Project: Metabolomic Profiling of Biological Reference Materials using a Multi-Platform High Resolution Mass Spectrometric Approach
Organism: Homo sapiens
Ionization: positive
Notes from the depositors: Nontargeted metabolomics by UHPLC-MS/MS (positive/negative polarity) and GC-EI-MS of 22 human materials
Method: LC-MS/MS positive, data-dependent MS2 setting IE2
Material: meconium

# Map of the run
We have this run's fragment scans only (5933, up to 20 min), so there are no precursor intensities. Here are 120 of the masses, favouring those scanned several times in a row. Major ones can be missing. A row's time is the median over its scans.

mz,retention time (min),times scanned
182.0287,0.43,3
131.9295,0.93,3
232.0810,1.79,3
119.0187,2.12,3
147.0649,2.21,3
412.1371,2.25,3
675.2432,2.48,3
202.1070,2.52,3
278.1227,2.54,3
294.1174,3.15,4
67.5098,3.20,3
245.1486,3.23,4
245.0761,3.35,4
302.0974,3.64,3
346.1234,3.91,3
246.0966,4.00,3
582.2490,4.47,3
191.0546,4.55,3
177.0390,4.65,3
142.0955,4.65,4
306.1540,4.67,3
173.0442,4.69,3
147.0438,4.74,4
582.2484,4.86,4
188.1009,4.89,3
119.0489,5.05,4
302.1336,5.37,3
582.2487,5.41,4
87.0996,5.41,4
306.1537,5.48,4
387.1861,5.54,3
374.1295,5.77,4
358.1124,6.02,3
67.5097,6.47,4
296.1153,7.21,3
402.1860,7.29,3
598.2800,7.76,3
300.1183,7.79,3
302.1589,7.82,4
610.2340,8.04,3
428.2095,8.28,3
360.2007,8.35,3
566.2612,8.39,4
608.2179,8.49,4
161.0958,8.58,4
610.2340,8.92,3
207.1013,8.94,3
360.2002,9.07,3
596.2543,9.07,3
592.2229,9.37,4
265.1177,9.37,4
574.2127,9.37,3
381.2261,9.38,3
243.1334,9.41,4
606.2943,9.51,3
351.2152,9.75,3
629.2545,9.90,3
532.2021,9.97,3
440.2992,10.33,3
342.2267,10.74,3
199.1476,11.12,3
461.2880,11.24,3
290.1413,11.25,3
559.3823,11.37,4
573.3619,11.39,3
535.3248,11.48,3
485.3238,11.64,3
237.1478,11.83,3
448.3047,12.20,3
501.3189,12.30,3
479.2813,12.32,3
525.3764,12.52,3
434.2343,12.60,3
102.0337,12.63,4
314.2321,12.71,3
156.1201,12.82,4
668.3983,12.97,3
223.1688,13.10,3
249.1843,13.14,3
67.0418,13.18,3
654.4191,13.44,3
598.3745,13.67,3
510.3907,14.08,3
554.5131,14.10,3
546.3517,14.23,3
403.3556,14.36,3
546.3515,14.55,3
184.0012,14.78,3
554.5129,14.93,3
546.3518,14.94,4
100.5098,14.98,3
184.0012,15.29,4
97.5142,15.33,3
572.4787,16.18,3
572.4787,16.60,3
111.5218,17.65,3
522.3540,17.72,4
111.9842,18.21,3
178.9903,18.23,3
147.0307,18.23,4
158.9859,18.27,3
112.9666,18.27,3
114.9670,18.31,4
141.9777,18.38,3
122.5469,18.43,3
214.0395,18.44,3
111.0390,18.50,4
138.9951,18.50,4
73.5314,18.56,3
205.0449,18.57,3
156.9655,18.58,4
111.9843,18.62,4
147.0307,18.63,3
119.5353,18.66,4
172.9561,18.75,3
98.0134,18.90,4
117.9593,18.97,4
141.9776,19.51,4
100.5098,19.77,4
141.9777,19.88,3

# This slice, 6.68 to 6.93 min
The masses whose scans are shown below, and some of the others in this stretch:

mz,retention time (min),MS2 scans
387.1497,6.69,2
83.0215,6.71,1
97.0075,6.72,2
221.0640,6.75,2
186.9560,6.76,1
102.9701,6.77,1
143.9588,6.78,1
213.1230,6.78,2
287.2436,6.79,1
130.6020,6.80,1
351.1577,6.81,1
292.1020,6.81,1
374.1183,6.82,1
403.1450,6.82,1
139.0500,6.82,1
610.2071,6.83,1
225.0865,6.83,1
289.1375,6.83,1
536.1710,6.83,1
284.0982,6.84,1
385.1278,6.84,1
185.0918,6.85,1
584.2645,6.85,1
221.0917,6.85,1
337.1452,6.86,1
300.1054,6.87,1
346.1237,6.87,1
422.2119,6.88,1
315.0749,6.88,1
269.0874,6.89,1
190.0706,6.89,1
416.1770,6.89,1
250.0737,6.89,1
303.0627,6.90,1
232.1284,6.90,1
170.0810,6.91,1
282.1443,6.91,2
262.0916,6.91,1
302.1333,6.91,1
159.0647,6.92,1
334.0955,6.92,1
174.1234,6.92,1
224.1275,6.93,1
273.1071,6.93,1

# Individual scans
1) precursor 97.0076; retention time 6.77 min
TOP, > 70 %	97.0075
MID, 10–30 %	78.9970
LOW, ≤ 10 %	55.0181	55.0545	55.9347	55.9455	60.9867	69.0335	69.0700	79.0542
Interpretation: Neutral losses: H2O to 78.9970, 2 H2O to 60.9867. No confident formula. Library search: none.

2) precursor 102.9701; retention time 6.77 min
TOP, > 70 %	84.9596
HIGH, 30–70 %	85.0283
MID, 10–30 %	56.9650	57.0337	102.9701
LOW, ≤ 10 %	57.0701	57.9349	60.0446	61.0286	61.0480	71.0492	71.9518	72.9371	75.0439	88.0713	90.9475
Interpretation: Likely inorganic or metal-containing ion. (p = 0.80)

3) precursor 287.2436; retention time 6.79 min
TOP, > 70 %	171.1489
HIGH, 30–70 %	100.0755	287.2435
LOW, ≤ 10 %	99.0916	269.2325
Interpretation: Likely N1,N12-Diacetylspermine, CC(=O)NCCCNCCCCNCCCNC(C)=O (C14H30N4O2, [M+H]+). (p = 0.72). Likely class: Carboximidic acids and derivatives.
Peaks:
- 100.0755: C5H10NO+ (*CCCNC(C)=O)
- 171.1489: C9H19N2O+ (*CCCCNCCCNC(C)=O)
- 269.2325: C14H29N4O+
- 287.2435: precursor
Ranked candidates for C14H30N4O2 [M+H]+:
- 72% N1,N12-Diacetylspermine, CC(=O)NCCCNCCCCNCCCNC(C)=O
- 28% something else

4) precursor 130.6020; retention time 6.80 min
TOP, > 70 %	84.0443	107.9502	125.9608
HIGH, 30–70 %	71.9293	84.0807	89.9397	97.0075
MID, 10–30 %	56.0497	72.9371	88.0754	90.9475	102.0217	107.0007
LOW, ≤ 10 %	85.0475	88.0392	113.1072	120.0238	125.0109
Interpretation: No confident formula. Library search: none.

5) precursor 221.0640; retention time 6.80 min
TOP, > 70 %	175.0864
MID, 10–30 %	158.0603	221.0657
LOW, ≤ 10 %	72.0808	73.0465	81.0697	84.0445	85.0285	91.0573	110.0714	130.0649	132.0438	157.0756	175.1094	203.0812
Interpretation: Ion formula C7H10N4NaO3+; adduct and structure open. Another ion of the same compound would help confirm this. Much of the strong signal is not assigned to this ion.

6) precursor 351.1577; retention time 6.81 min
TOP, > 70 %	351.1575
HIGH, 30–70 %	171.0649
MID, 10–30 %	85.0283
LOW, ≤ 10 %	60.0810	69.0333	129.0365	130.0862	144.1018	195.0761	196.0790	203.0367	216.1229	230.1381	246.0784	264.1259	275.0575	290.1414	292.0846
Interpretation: Best ion formula, uncertain: C14H27N2O6S+. (p = 0.63).
Peaks:
- 60.0810: C3H10N+
- 85.0283: C4H5O2+
- 130.0862: C6H12NO2+
- 144.1018: C7H14NO2+
- 171.0649: C8H11O4+
- 203.0367: C8H11O4S+
- 264.1259: C11H22NO4S+
- 351.1575: precursor
Ranked candidates for C14H26N2O6S [M+H]+:
- 12% CC(CC(=O)OC(CC(=O)[O-])C[N+](C)(C)C)SCC(N)C(=O)O (in silico)
- 88% something else

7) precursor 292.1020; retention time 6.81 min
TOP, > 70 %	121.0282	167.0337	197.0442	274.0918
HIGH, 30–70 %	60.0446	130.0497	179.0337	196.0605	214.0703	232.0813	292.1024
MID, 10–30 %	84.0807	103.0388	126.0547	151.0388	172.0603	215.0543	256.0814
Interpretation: Ion formula C11H18NO8+; adduct and structure open. (p = 1.00). Likely class: Organooxygen compounds.
Peaks:
- 60.0446: C2H6NO+
- 84.0807: C5H10N+
- 103.0388: C4H7O3+
- 121.0282: C7H5O2+
- 126.0547: C6H8NO2+
- 130.0497: C5H8NO3+
- 151.0388: C8H7O3+
- 167.0337: C8H7O4+
- 172.0603: C7H10NO4+
- 179.0337: C9H7O4+
- 196.0605: C9H10NO4+
- 197.0442: C9H9O5+
- 214.0703: C9H12NO5+
- 215.0543: C9H11O6+
- 232.0813: C9H14NO6+
- 256.0814: C11H14NO6+
- 274.0918: C11H16NO7+
- 292.1024: precursor

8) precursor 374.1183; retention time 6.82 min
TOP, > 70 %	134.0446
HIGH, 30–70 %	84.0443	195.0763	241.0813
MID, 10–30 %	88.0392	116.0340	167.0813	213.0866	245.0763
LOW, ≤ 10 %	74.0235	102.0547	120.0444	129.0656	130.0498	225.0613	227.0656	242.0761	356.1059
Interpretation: Likely formula C14H19N3O9 ([M+H]+, ion C14H20N3O9+). (p = 0.92).
Peaks:
- 84.0443: C4H6NO+
- 88.0392: C3H6NO2+
- 102.0547: C4H8NO2+
- 116.0340: C4H6NO3+
- 129.0656: C5H9N2O2+
- 134.0446: C4H8NO4+
- 167.0813: C8H11N2O2+
- 195.0763: C9H11N2O3+
- 213.0866: C9H13N2O4+
- 227.0656: C9H11N2O5+
- 241.0813: C10H13N2O5+
- 242.0761: C9H12N3O5+
- 245.0763: C9H13N2O6+
Ranked candidates:
- 11% Glu-Glu-Asp, NC(CCC(=O)O)C(=O)NC(CCC(=O)O)C(=O)NC(CC(=O)O)C(=O)O as [M+H-H2O]+
- 10% O=C(O)CCC(NC(=O)C1CCC(=O)N1)C(=O)NC(CC(=O)O)C(=O)O as [M+H]+ (in silico)
- 79% something else

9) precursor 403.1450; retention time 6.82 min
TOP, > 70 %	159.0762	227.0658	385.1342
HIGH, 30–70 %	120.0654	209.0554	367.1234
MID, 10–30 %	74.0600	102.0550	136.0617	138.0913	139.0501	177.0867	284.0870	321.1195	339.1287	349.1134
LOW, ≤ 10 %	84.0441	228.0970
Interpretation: Likely formula C15H22N4O9 ([M+H]+, ion C15H23N4O9+). (p = 0.96). Likely class: Polypeptides.
Peaks:
- 74.0600: C3H8NO+
- 84.0441: C4H6NO+
- 102.0550: C4H8NO2+
- 120.0654: C4H10NO3+
- 138.0913: C8H12NO+
- 139.0501: C6H7N2O2+
- 159.0762: C6H11N2O3+
- 177.0867: C6H13N2O4+
- 209.0554: C9H9N2O4+
- 227.0658: C9H11N2O5+
- 228.0970: C9H14N3O4+
- 284.0870: C11H14N3O6+
- 321.1195: C14H17N4O5+
- 339.1287: C14H19N4O6+
- 349.1134: C15H17N4O6+
- 367.1234: C15H19N4O7+
- 385.1342: C15H21N4O8+

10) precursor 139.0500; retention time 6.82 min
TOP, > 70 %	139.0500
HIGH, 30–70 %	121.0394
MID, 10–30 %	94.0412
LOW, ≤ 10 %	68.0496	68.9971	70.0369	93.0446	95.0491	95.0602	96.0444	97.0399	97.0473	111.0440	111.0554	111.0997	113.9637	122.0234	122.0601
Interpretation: Ion formula C6H7N2O2+; adduct and structure open. (p = 1.00).
Peaks:
- 93.0446: C5H5N2+
- 95.0602: C5H7N2+
- 121.0394: C6H5N2O+
- 122.0234: C6H4NO2+
- 139.0500: precursor

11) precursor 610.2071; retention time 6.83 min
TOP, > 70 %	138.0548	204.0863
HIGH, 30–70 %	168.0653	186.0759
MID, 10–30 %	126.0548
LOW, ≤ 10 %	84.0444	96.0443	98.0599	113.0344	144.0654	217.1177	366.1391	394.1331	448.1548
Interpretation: Likely formula C23H35N3O16 ([M+H]+, ion C23H36N3O16+). (p = 0.73). Likely class: Organooxygen compounds.
Peaks:
- 126.0548: C6H8NO2+
- 138.0548: C7H8NO2+
- 144.0654: C6H10NO3+
- 168.0653: C8H10NO3+
- 186.0759: C8H12NO4+
- 204.0863: C8H14NO5+
- 217.1177: C9H17N2O4+
- 366.1391: C14H24NO10+
- 448.1548: C17H26N3O11+

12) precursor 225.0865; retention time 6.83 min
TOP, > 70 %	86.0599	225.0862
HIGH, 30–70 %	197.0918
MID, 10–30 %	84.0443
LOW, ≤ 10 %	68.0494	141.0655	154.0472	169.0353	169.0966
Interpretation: Ion formula C10H13N2O4+; adduct and structure open. (p = 1.00). Likely class: Carboxylic acids and derivatives.
Peaks:
- 84.0443: C4H6NO+
- 86.0599: C4H8NO+
- 197.0918: C9H13N2O3+
- 225.0862: precursor
Ranked candidates:
- 18% O=C(O)CCC1NC(=O)C2CC(O)CN2C1=O as [M+H-H2O]+ (in silico)
- 5% O=C1CC2C(=O)N3CC(O)CC3C(=O)N2C1 as [M+H]+
- 77% something else

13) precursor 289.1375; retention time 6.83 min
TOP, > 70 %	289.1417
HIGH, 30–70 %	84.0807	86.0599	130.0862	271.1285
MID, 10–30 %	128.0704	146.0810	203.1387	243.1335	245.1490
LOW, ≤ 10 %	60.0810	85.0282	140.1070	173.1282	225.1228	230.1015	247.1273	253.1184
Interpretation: Neutral losses: CO2 to 245.1490, CH2O2 to 243.1335, CH2O2 + H2O to 225.1228. Fragments with one fitting formula: 173.1282 C8H17N2O2+, 146.0810 C6H12NO3+, 140.1070 C8H14NO+, 130.0862 C6H12NO2+, 128.0704 C6H10NO2+, 86.0599 C4H8NO+, 85.0282 C4H5O2+, 84.0807 C5H10N+, 60.0810 C3H10N+. Often a marker: 84.0807 (lysine or pipecolate immonium); isomers are possible. Ranked ion formulas (unconfirmed): C11H18N6NaO2+ 0.10. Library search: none.

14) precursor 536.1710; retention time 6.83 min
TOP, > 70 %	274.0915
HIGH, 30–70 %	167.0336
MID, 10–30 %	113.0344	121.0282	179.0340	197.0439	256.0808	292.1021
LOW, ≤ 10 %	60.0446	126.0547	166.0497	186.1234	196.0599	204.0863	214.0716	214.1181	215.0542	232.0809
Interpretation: Ranked ion formulas (unconfirmed): C20H30N3O14+ 0.56. The first would be C20H29N3O14 as [M+H]+. Assuming C20H30N3O14+: fragment formulas: 292.1021 C11H18NO8+, 274.0915 C11H16NO7+, 256.0808 C11H14NO6+, 232.0809 C9H14NO6+, 215.0542 C9H11O6+, 214.1181 C9H16N3O3+, 214.0716 C9H12NO5+, 204.0863 C8H14NO5+, 197.0439 C9H9O5+, 196.0599 C9H10NO4+, 186.1234 C8H16N3O2+, 179.0340 C9H7O4+, 167.0336 C8H7O4+, 166.0497 C8H8NO3+, 126.0547 C6H8NO2+, 121.0282 C7H5O2+, 113.0344 C4H5N2O2+, 60.0446 C2H6NO+. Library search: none.

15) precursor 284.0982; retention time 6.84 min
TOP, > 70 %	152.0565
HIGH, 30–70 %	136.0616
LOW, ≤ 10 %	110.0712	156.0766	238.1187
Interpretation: Likely formula C10H13N5O5 ([M+H]+, ion C10H14N5O5+). (p = 0.87).
Peaks:
- 136.0616: C5H6N5+
- 152.0565: C5H6N5O+

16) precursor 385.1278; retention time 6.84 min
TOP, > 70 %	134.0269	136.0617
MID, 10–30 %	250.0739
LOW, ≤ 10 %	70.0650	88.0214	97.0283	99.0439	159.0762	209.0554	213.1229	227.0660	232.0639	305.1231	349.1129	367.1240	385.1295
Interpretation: Putatively S-adenosylhomocysteine (C14H20N6O5S, [M+H]+): Nc1ncnc2c1ncn2C1OC(CSCCC(N)C(=O)O)C(O)C1O. Class: Nucleosides, nucleotides, and analogues / 5-deoxyribonucleosides.
Peaks:
- 88.0214: C3H6NS+
- 97.0283: C5H5O2+
- 99.0439: C5H7O2+
- 134.0269: C4H8NO2S+ (*SCCC(N)C(=O)O)
- 136.0617: C5H6N5+ protonated adenine
- 250.0739: C9H16NO5S+ (*C1OC(CSCCC(N)C(=O)O)C(O)C1O)
- 385.1295: precursor

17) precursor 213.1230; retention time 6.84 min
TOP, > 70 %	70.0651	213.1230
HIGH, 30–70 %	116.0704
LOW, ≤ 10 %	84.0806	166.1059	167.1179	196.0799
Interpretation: [M+H]+ of C10H16N2O3; a weak lead is Pro-Pro, O=C(O)C1CCCN1C(=O)C1CCCN1 or something close to it. (p = 0.51). Likely class: Carboxylic acids and derivatives.
Peaks:
- 70.0651: C4H8N+
- 116.0704: C5H10NO2+
- 213.1230: precursor
Ranked candidates for C10H16N2O3 [M+H]+:
- 43% Pro-Pro, O=C(O)C1CCCN1C(=O)C1CCCN1
- 57% something else

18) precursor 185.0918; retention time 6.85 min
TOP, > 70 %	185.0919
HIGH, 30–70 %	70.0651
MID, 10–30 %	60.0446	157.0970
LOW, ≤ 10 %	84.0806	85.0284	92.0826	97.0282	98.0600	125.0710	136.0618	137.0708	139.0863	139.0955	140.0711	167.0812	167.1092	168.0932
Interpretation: Ion formula C8H13N2O3+; adduct and structure open. (p = 1.00).
Peaks:
- 60.0446: C2H6NO+
- 70.0651: C4H8N+
- 85.0284: C4H5O2+
- 98.0600: C5H8NO+
- 125.0710: C6H9N2O+
- 137.0708: C7H9N2O+
- 139.0863: C7H11N2O+
- 140.0711: C7H10NO2+
- 157.0970: C7H13N2O2+
- 167.0812: C8H11N2O2+
- 185.0919: precursor
Ranked candidates for C8H12N2O3 [M+H]+:
- 47% O=C1NC(CO)C(=O)N2CCCC12
- 53% something else

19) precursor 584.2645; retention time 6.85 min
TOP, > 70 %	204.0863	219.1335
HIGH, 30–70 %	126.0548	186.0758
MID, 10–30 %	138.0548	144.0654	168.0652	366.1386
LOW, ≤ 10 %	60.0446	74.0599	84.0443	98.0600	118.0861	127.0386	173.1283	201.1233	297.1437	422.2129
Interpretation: Likely formula C23H41N3O14 ([M+H]+, ion C23H42N3O14+). (p = 0.97).
Peaks:
- 60.0446: C2H6NO+
- 74.0599: C3H8NO+
- 84.0443: C4H6NO+
- 126.0548: C6H8NO2+
- 138.0548: C7H8NO2+
- 144.0654: C6H10NO3+
- 168.0652: C8H10NO3+
- 186.0758: C8H12NO4+
- 201.1233: C9H17N2O3+
- 204.0863: C8H14NO5+
- 219.1335: C9H19N2O4+
- 366.1386: C14H24NO10+
- 422.2129: C17H32N3O9+

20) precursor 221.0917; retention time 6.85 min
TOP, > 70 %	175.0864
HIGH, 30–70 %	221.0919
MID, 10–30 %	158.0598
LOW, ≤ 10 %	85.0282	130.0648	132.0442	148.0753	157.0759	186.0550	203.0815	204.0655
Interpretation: Likely formula C11H12N2O3 ([M+H]+, ion C11H13N2O3+). (p = 0.96). Likely class: Indoles and derivatives.
Peaks:
- 130.0648: C9H8N+
- 157.0759: C10H9N2+
- 158.0598: C10H8NO+
- 175.0864: C10H11N2O+
- 203.0815: C11H11N2O2+
- 204.0655: C11H10NO3+
- 221.0919: precursor
Ranked candidates for C11H12N2O3 [M+H]+:
- 59% Oxindolylalanine, NC(CC1C(=O)Nc2ccccc21)C(=O)O
- 4% O=C(O)C1CC2c3ccccc3NOC2N1
- 4% 2-(3-amino-2-oxo-3,4-dihydro-1H-quinolin-4-yl)acetic acid, NC1C(=O)Nc2ccccc2C1CC(=O)O
- 3% O=C(O)C1CC2(O)c3ccccc3NC2N1
- 30% something else

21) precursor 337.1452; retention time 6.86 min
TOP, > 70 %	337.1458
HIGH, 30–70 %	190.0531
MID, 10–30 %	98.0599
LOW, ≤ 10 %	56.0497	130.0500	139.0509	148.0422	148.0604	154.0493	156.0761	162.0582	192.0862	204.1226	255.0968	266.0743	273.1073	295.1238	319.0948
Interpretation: Fragments with one fitting formula: 98.0599 C5H8NO+, 56.0497 C3H6N+. No confident formula. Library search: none.

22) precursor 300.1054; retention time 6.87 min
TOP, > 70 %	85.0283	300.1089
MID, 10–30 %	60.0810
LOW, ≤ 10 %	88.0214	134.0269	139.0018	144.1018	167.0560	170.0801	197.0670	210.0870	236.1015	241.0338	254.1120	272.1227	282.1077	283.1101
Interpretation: Likely formula C13H17NO7 ([M+H]+, ion C13H18NO7+). (p = 0.92). Likely class: Furans.
Peaks:
- 60.0810: C3H10N+
- 85.0283: C4H5O2+
- 144.1018: C7H14NO2+
- 241.0338: C10H9O7+
- 300.1089: precursor
Ranked candidates for C13H17NO7 [M+H]+:
- 20% C[N+](C)(C)CC(CC(=O)[O-])OC(=O)c1ccc(C(=O)O)o1 (in silico)
- 80% something else

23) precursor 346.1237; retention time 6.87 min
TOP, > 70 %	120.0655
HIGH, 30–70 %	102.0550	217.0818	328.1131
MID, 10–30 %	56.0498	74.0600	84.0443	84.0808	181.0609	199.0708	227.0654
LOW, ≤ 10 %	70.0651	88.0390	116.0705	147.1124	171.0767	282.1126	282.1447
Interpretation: Ion formula C13H20N3O8+; adduct and structure open. (p = 1.00).
Peaks:
- 56.0498: C3H6N+
- 70.0651: C4H8N+
- 74.0600: C3H8NO+
- 84.0443: C4H6NO+
- 84.0808: C5H10N+
- 88.0390: C3H6NO2+
- 102.0550: C4H8NO2+
- 116.0705: C5H10NO2+
- 120.0655: C4H10NO3+
- 147.1124: C6H15N2O2+
- 171.0767: C7H11N2O3+
- 181.0609: C8H9N2O3+
- 199.0708: C8H11N2O4+
- 217.0818: C8H13N2O5+
- 227.0654: C9H11N2O5+
- 328.1131: C13H18N3O7+

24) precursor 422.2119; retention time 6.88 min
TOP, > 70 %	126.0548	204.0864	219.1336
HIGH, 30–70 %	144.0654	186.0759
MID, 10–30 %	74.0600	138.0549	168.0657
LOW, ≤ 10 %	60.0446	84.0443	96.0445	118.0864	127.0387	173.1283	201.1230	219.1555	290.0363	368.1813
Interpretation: Likely formula C17H31N3O9 ([M+H]+, ion C17H32N3O9+). (p = 0.92). Likely class: Organooxygen compounds.
Peaks:
- 60.0446: C2H6NO+
- 74.0600: C3H8NO+
- 84.0443: C4H6NO+
- 118.0864: C5H12NO2+
- 126.0548: C6H8NO2+
- 138.0549: C7H8NO2+
- 144.0654: C6H10NO3+
- 168.0657: C8H10NO3+
- 173.1283: C8H17N2O2+
- 186.0759: C8H12NO4+
- 201.1230: C9H17N2O3+
- 204.0864: C8H14NO5+
- 219.1336: C9H19N2O4+
Ranked candidates for C17H31N3O9 [M+H]+:
- 17% CC(=O)NC1C(OC(C)C(N)C(=O)NC(C(=O)O)C(C)C)OC(CO)C(O)C1O (in silico)
- 83% something else

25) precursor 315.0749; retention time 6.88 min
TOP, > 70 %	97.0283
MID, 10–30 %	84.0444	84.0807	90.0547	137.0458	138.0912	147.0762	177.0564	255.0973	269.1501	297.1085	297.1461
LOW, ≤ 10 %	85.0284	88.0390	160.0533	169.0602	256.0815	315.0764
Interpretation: Fragments with one fitting formula: 169.0602 C7H9N2O3+, 147.0762 C5H11N2O3+, 138.0912 C8H12NO+, 137.0458 C5H5N4O+, 97.0283 C5H5O2+, 90.0547 C3H8NO2+, 88.0390 C3H6NO2+, 85.0284 C4H5O2+, 84.0807 C5H10N+, 84.0444 C4H6NO+. Often a marker: 84.0807 (lysine or pipecolate immonium); isomers are possible. Ranked ion formulas (unconfirmed): C11H15N4O5S+ 0.25. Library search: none.

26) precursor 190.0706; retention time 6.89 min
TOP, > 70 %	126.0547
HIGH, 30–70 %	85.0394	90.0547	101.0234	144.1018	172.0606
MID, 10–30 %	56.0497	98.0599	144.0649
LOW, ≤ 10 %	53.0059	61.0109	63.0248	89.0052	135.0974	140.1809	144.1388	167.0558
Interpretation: [M+H]+ of C7H11NO5; best candidate, uncertain: 4-(1-carboxyethylamino)-4-oxobutanoic acid, CC(NC(=O)CCC(=O)O)C(=O)O. (p = 0.59).
Peaks:
- 56.0497: C3H6N+
- 90.0547: C3H8NO2+
- 98.0599: C5H8NO+
- 101.0234: C4H5O3+
- 126.0547: C6H8NO2+
- 144.0649: C6H10NO3+
- 172.0606: C7H10NO4+
Ranked candidates for C7H11NO5 [M+H]+:
- 59% 4-(1-carboxyethylamino)-4-oxobutanoic acid, CC(NC(=O)CCC(=O)O)C(=O)O
- 41% something else

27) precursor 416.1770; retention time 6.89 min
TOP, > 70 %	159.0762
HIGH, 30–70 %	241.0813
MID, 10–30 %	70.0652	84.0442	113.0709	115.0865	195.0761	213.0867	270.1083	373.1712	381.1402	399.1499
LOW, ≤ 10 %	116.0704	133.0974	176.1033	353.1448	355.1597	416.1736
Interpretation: Likely formula C16H25N5O8 ([M+H]+, ion C16H26N5O8+). (p = 0.70).
Peaks:
- 70.0652: C4H8N+
- 84.0442: C4H6NO+
- 113.0709: C5H9N2O+
- 115.0865: C5H11N2O+
- 116.0704: C5H10NO2+
- 133.0974: C5H13N2O2+
- 159.0762: C6H11N2O3+
- 176.1033: C6H14N3O3+
- 195.0761: C9H11N2O3+
- 213.0867: C9H13N2O4+
- 241.0813: C10H13N2O5+
- 270.1083: C11H16N3O5+
- 353.1448: C15H21N4O6+
- 355.1597: C15H23N4O6+
- 373.1712: C15H25N4O7+
- 381.1402: C16H21N4O7+
- 399.1499: C16H23N4O8+
- 416.1736: precursor

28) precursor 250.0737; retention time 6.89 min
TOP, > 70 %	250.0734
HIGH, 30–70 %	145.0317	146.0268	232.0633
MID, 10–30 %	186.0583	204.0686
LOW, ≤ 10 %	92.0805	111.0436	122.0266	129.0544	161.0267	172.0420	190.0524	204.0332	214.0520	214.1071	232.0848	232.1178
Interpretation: Likely formula C9H15NO5S ([M+H]+, ion C9H16NO5S+). (p = 0.95). Likely class: Carboxylic acids and derivatives.
Peaks:
- 111.0436: C6H7O2+
- 122.0266: C3H8NO2S+
- 129.0544: C6H9O3+
- 145.0317: C6H9O2S+
- 146.0268: C5H8NO2S+
- 161.0267: C6H9O3S+
- 172.0420: C7H10NO2S+
- 186.0583: C8H12NO2S+
- 190.0524: C7H12NO3S+
- 204.0332: C7H10NO4S+
- 204.0686: C8H14NO3S+
- 214.0520: C9H12NO3S+
- 232.0633: C9H14NO4S+
- 250.0734: precursor
Ranked candidates for C9H15NO5S [M+H]+:
- 12% C=CCSCC(NC(CO)C(=O)O)C(=O)O (in silico)
- 88% something else

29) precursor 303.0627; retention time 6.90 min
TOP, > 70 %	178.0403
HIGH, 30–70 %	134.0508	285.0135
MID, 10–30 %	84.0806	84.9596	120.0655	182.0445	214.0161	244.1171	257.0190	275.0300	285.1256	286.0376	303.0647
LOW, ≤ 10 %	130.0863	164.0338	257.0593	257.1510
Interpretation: Neutral losses: NH3 to 286.0376. Fragments with one fitting formula: 130.0863 C6H12NO2+, 120.0655 C4H10NO3+, 84.0806 C5H10N+. No confident formula. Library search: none.

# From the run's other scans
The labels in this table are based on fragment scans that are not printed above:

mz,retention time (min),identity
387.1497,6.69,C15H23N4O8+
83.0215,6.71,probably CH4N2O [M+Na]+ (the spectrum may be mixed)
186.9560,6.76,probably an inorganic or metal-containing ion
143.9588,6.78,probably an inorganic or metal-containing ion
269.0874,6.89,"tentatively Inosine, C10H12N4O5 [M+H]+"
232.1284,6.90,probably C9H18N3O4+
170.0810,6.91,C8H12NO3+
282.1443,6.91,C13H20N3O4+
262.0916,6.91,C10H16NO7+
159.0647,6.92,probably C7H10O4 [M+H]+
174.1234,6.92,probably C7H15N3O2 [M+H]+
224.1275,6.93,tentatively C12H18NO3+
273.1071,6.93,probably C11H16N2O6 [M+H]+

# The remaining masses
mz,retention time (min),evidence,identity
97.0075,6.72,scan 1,unknown
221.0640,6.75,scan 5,probably C7H10N4NaO3+ (the spectrum may be mixed)
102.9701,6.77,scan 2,probably an inorganic or metal-containing ion
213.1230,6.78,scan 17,"tentatively Pro-Pro or an isomer, C10H16N2O3 [M+H]+"
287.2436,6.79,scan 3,"likely N1,N12-Diacetylspermine, C14H30N4O2 [M+H]+"
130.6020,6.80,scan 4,unknown
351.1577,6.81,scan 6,tentatively C14H27N2O6S+
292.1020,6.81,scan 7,C11H18NO8+
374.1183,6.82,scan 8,probably C14H19N3O9 [M+H]+
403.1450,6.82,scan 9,probably C15H22N4O9 [M+H]+
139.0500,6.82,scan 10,C6H7N2O2+
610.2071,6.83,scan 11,probably C23H35N3O16 [M+H]+
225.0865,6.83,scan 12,C10H13N2O4+
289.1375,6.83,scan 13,unknown
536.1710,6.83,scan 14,unknown
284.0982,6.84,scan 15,probably C10H13N5O5 [M+H]+
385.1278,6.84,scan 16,"putatively S-adenosylhomocysteine, C14H20N6O5S [M+H]+"
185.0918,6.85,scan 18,C8H13N2O3+
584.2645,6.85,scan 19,probably C23H41N3O14 [M+H]+
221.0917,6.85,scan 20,probably C11H12N2O3 [M+H]+
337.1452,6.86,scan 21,unknown
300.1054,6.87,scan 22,probably C13H17NO7 [M+H]+
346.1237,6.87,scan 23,C13H20N3O8+
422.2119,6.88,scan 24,probably C17H31N3O9 [M+H]+
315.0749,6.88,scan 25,unknown
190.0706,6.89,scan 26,"tentatively 4-(1-carboxyethylamino)-4-oxobutanoic acid, C7H11NO5 [M+H]+"
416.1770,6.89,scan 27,probably C16H25N5O8 [M+H]+
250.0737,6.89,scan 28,probably C9H15NO5S [M+H]+
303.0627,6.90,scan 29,unknown
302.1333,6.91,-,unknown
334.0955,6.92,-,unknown